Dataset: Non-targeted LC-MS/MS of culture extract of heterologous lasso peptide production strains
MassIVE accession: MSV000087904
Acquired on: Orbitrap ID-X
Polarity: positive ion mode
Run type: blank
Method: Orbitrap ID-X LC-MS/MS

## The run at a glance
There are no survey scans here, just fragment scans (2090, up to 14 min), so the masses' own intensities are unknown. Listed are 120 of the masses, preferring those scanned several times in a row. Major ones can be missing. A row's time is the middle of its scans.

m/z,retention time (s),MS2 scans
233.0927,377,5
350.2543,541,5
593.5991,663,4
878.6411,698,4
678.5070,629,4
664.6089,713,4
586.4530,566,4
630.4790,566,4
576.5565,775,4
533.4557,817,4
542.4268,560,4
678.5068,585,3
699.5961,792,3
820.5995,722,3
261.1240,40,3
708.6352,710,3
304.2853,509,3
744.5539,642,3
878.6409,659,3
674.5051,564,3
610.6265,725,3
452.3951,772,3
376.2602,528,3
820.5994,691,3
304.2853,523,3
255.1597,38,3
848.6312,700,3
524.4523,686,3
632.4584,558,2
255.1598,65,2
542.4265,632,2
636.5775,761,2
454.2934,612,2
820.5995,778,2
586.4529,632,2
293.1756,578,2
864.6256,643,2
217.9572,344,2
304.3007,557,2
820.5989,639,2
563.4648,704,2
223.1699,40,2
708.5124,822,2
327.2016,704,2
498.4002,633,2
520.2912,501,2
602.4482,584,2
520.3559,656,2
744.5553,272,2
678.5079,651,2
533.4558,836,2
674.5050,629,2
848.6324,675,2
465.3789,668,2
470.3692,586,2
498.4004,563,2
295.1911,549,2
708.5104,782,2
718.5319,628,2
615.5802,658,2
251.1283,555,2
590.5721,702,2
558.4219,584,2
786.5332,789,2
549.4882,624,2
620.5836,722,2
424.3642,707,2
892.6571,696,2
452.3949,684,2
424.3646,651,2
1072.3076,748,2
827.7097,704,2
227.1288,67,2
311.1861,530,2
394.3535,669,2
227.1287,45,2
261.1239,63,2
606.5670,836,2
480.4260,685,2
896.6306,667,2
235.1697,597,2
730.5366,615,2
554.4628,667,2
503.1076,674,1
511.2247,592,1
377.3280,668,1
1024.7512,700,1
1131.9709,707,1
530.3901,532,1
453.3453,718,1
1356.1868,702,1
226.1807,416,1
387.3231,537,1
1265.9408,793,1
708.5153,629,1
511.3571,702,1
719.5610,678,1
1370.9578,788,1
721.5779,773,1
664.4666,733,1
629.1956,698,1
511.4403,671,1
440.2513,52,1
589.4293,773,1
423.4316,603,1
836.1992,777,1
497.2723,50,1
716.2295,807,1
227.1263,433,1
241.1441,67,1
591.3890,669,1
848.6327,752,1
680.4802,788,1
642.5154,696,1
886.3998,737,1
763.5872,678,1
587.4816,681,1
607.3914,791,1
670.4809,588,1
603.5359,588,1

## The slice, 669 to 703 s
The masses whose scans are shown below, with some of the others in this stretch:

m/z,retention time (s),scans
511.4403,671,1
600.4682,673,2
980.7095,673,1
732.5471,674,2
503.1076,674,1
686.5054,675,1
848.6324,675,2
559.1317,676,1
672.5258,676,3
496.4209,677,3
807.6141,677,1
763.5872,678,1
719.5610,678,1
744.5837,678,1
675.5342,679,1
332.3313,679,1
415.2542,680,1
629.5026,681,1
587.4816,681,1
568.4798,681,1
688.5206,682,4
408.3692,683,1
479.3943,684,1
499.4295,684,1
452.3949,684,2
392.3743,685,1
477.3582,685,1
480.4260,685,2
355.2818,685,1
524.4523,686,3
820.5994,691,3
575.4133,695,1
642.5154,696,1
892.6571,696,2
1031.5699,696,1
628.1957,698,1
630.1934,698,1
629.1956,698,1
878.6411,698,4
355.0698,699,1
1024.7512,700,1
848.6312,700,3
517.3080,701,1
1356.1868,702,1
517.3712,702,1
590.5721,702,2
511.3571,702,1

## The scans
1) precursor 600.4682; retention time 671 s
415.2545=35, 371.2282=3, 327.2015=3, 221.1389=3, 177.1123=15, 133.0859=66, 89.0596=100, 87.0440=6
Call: Likely Polidocanol, CCCCCCCCCCCCOCCOCCOCCOCCOCCOCCOCCOCCOCCO or a close isomer (C30H62O10, [M+NH4]+). Confidence 0.86. Likely class: Organooxygen compounds.
Annotated peaks: m/z 415.2545 C18H39O10+ | m/z 89.0596 C4H9O2+ | m/z 87.0440 C4H7O2+

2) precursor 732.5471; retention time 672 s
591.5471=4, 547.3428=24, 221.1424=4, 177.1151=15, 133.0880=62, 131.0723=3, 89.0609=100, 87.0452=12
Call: Ion formula probably C36H78NO13+.

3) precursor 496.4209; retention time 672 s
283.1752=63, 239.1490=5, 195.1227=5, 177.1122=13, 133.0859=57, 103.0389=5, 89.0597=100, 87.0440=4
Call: C26H58NO7+; most likely C26H54O7 as [M+NH4]+. No structure assigned. Confidence 0.92. Likely class: Organooxygen compounds.
Annotated peaks: m/z 283.1752 C12H27O7+ | m/z 239.1490 C10H23O6+ | m/z 195.1227 C8H19O5+ | m/z 103.0389 C4H7O3+ | m/z 87.0440 C4H7O2+

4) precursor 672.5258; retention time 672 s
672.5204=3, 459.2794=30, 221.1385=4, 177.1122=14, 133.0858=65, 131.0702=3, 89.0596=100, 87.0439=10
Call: C34H74NO11+; most likely C34H70O11 as [M+NH4]+. No structure assigned. Confidence 0.93. Likely class: Organooxygen compounds.
Structure candidates for C34H70O11 [M+NH4]+, most likely first: CCCCCCCCCCCCCCOCCOCCOCCOCCOCCOCCOCCOCCOCCOCCO, p=0.28 | CCCCCCCCCCCCC(C)OCCOCCOCCOCCOCCOCCOCCOCCOCCOCCO (in silico), p=0.05 | other, p=0.67
Annotated peaks: m/z 672.5204 C34H74NO11+ precursor | m/z 459.2794 C20H43O11+ | m/z 89.0596 C4H9O2+ | m/z 87.0439 C4H7O2+

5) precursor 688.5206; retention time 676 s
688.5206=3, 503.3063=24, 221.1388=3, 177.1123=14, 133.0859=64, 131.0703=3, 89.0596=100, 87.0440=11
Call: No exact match. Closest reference: Polidocanol, CCCCCCCCCCCCOCCOCCOCCOCCOCCOCCOCCOCCOCCO ([M+NH4]+ 600.4681), shifted by +88.0524 (+C4H8O2). Ion C34H74NO12+, neutral C34H70O12. The formula is firmer than the structure.
Annotated peaks: m/z 688.5206 C34H74NO12+ precursor | m/z 503.3063 C22H47O12+ | m/z 221.1388 C10H21O5+ | m/z 131.0703 C6H11O3+ | m/z 89.0596 C4H9O2+ | m/z 87.0440 C4H7O2+

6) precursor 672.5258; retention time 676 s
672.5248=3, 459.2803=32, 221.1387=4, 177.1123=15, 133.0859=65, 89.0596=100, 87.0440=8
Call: C34H74NO11+; most likely C34H70O11 as [M+NH4]+. No structure assigned. Confidence 0.93. Likely class: Organooxygen compounds.
Structure candidates for C34H70O11 [M+NH4]+, most likely first: CCCCCCCCCCCCCCOCCOCCOCCOCCOCCOCCOCCOCCOCCOCCO, p=0.28 | CCCCCCCCCCCCC(C)OCCOCCOCCOCCOCCOCCOCCOCCOCCOCCO (in silico), p=0.05 | other, p=0.67
Annotated peaks: m/z 672.5248 C34H74NO11+ precursor | m/z 459.2803 C20H43O11+ | m/z 89.0596 C4H9O2+ | m/z 87.0440 C4H7O2+

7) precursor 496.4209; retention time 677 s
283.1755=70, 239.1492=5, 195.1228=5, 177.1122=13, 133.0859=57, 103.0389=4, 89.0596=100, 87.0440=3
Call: C26H58NO7+; most likely C26H54O7 as [M+NH4]+. No structure assigned. Confidence 0.92. Likely class: Organooxygen compounds.
Annotated peaks: m/z 283.1755 C12H27O7+ | m/z 239.1492 C10H23O6+ | m/z 195.1228 C8H19O5+

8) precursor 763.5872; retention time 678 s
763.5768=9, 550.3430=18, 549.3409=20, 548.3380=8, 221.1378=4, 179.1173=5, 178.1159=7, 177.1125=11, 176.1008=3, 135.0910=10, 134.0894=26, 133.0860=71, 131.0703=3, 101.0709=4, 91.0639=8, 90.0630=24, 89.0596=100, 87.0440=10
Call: Fragments with one fitting formula: 89.0596 C4H9O2+, 87.0440 C4H7O2+.

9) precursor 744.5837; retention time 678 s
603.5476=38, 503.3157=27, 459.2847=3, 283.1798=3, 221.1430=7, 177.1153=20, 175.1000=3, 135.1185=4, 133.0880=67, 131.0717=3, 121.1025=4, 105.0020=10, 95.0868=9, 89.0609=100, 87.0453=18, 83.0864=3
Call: The ion is C38H82NO12+. A better scan would help confirm this.

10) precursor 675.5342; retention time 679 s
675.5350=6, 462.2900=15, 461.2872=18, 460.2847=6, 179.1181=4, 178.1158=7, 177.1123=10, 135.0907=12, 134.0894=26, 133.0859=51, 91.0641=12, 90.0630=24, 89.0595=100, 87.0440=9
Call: Fragments with one fitting formula: 89.0595 C4H9O2+, 87.0440 C4H7O2+.

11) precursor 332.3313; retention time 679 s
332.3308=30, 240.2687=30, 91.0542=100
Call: [M]+ of C23H42N: Benzyl-dimethyl-tetradecylammonium, CCCCCCCCCCCCCC[N+](C)(C)Cc1ccccc1, or an isomer much like it. Confidence 0.97. Likely class: Benzene and substituted derivatives.
Annotated peaks: m/z 332.3308 C23H42N+ precursor | m/z 240.2687 C16H34N+ (C7H8 lost) | m/z 91.0542 C7H7+

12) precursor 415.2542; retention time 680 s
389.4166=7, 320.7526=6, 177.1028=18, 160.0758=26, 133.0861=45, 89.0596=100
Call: [M+H]+ of C18H38O10, probably Nonaethylene glycol, OCCOCCOCCOCCOCCOCCOCCOCCOCCO. Confidence 0.85.
Structure candidates for C18H38O10 [M+H]+, most likely first: Nonaethylene glycol, OCCOCCOCCOCCOCCOCCOCCOCCOCCO, p=0.85 | OCCOCCOCCOCC(COCCO)COCCOCCOCCO, p=0.05 | other, p=0.10
Annotated peaks: m/z 89.0596 C4H9O2+ from *CCOCCO

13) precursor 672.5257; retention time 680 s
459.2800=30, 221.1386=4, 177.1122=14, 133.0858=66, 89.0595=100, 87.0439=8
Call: C34H74NO11+; most likely C34H70O11 as [M+NH4]+. No structure assigned. Confidence 0.93. Likely class: Organooxygen compounds.
Structure candidates for C34H70O11 [M+NH4]+, most likely first: CCCCCCCCCCCCCCOCCOCCOCCOCCOCCOCCOCCOCCOCCOCCO, p=0.28 | CCCCCCCCCCCCC(C)OCCOCCOCCOCCOCCOCCOCCOCCOCCOCCO (in silico), p=0.05 | other, p=0.67
Annotated peaks: m/z 459.2800 C20H43O11+ | m/z 89.0595 C4H9O2+ | m/z 87.0439 C4H7O2+

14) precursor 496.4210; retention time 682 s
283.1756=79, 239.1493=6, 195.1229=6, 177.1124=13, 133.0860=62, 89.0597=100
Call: C26H58NO7+; most likely C26H54O7 as [M+NH4]+. No structure assigned. Confidence 0.92. Likely class: Organooxygen compounds.
Annotated peaks: m/z 283.1756 C12H27O7+ | m/z 239.1493 C10H23O6+ | m/z 195.1229 C8H19O5+

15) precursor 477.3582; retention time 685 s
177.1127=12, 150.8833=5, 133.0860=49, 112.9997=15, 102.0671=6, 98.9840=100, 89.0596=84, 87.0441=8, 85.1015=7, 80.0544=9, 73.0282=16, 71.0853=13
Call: Fragments with one fitting formula: 89.0596 C4H9O2+, 87.0441 C4H7O2+, 85.1015 C6H13+, 73.0282 C3H5O2+, 71.0853 C5H11+.

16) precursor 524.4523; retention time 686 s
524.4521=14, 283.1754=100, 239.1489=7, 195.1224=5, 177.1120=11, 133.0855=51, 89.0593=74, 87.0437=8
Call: C28H62NO7+; most likely C28H58O7 as [M+NH4]+. No structure assigned. Confidence 0.94.
Structure candidates for C28H58O7 [M+NH4]+, most likely first: CCCCCCCCCCCCCCCCOCCOCCOCCOCCOCCOCCO, p=0.45 | CCCCCCCCCCCCCCC(C)OCCOCCOCCOCCOCCOCCO (in silico), p=0.04 | other, p=0.51
Annotated peaks: m/z 524.4521 C28H62NO7+ precursor | m/z 283.1754 C12H27O7+ | m/z 239.1489 C10H23O6+ | m/z 195.1224 C8H19O5+ | m/z 87.0437 C4H7O2+

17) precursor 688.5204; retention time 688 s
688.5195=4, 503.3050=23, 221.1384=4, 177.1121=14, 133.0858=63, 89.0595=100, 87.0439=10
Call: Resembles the [M+NH4]+ spectrum of Polidocanol (CCCCCCCCCCCCOCCOCCOCCOCCOCCOCCOCCOCCOCCO, m/z 600.4681); the precursor differs by +C4H8O2. Likely C34H70O12, observed as [M+NH4]+. The formula is firmer than the structure.
Annotated peaks: m/z 688.5195 C34H74NO12+ precursor | m/z 503.3050 C22H47O12+ | m/z 221.1384 C10H21O5+ | m/z 89.0595 C4H9O2+ | m/z 87.0439 C4H7O2+

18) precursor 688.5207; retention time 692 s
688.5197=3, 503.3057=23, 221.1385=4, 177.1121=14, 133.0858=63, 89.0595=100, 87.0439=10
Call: Level 3: related to the [M+NH4]+ ion of Polidocanol, CCCCCCCCCCCCOCCOCCOCCOCCOCCOCCOCCOCCOCCO, with +C4H8O2 (+88.0524 Da). That gives C34H70O12 ([M+NH4]+). The scaffold is a hypothesis.
Annotated peaks: m/z 688.5197 C34H74NO12+ precursor | m/z 503.3057 C22H47O12+ | m/z 221.1385 C10H21O5+ | m/z 89.0595 C4H9O2+ | m/z 87.0439 C4H7O2+

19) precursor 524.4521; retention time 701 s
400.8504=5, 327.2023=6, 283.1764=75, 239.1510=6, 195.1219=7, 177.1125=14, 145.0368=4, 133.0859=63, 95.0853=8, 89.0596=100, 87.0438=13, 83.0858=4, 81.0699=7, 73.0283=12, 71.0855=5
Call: C28H62NO7+; most likely C28H58O7 as [M+NH4]+. No structure assigned. Confidence 0.95. Likely class: Organooxygen compounds.
Structure candidates for C28H58O7 [M+NH4]+, most likely first: CCCCCCCCCCCCCCCCOCCOCCOCCOCCOCCOCCO, p=0.48 | CCCCCCCCCCCCOCCOCCOCCOCCOCCOCCOCCCC, p=0.12 | CCCCCCCCCCCCCOCCOCCOCCOCCOCCOCCOC(C)C, p=0.07 | other, p=0.33
Annotated peaks: m/z 283.1764 C12H27O7+ | m/z 195.1219 C8H19O5+ | m/z 95.0853 C7H11+ | m/z 87.0438 C4H7O2+ | m/z 81.0699 C6H9+ | m/z 73.0283 C3H5O2+ | m/z 71.0855 C5H11+

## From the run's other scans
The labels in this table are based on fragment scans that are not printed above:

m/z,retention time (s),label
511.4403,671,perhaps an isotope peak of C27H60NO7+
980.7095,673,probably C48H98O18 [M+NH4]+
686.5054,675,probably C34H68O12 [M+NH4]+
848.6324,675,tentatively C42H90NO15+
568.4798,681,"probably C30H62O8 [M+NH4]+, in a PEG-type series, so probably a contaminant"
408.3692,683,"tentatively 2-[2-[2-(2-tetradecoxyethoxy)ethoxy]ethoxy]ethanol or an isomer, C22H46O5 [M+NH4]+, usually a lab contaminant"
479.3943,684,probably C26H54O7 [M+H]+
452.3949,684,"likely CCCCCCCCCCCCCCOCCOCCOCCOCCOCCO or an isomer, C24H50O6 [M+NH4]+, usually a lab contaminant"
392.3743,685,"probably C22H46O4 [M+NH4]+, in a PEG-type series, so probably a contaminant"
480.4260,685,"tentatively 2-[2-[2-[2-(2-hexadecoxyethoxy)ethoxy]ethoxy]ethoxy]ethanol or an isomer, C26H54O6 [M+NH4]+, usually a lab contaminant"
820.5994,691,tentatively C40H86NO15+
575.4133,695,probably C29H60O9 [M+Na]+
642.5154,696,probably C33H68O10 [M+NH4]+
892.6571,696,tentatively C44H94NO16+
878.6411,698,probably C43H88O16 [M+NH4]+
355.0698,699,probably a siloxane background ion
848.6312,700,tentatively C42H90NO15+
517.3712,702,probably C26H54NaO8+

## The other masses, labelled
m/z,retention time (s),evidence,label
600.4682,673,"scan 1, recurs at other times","likely Polidocanol or an isomer, C30H62O10 [M+NH4]+, usually a lab contaminant (perhaps background, or a peak's tail)"
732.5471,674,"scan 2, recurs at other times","tentatively C36H78NO13+ (perhaps background, or a peak's tail)"
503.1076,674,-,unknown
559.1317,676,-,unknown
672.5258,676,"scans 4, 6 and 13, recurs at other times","probably C34H70O11 [M+NH4]+ (perhaps background, or a peak's tail)"
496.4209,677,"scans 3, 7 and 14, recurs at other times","probably C26H54O7 [M+NH4]+ (perhaps background, or a peak's tail)"
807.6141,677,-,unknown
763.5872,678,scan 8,unknown
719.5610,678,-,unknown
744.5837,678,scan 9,"probably C38H82NO12+, in a PEG-type series, so probably a contaminant"
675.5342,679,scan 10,unknown
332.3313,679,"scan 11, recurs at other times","Benzyl-dimethyl-tetradecylammonium or an isomer, C23H42N [M]+, usually a lab contaminant (perhaps background, or a peak's tail)"
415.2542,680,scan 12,"likely Nonaethylene glycol, C18H38O10 [M+H]+, usually a lab contaminant"
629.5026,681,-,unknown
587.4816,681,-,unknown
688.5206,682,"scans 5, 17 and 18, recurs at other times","probably C34H70O12 [M+NH4]+ (perhaps background, or a peak's tail)"
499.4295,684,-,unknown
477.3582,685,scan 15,unknown
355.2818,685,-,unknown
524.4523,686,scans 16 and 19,"probably C28H58O7 [M+NH4]+, in a PEG-type series, so probably a contaminant"
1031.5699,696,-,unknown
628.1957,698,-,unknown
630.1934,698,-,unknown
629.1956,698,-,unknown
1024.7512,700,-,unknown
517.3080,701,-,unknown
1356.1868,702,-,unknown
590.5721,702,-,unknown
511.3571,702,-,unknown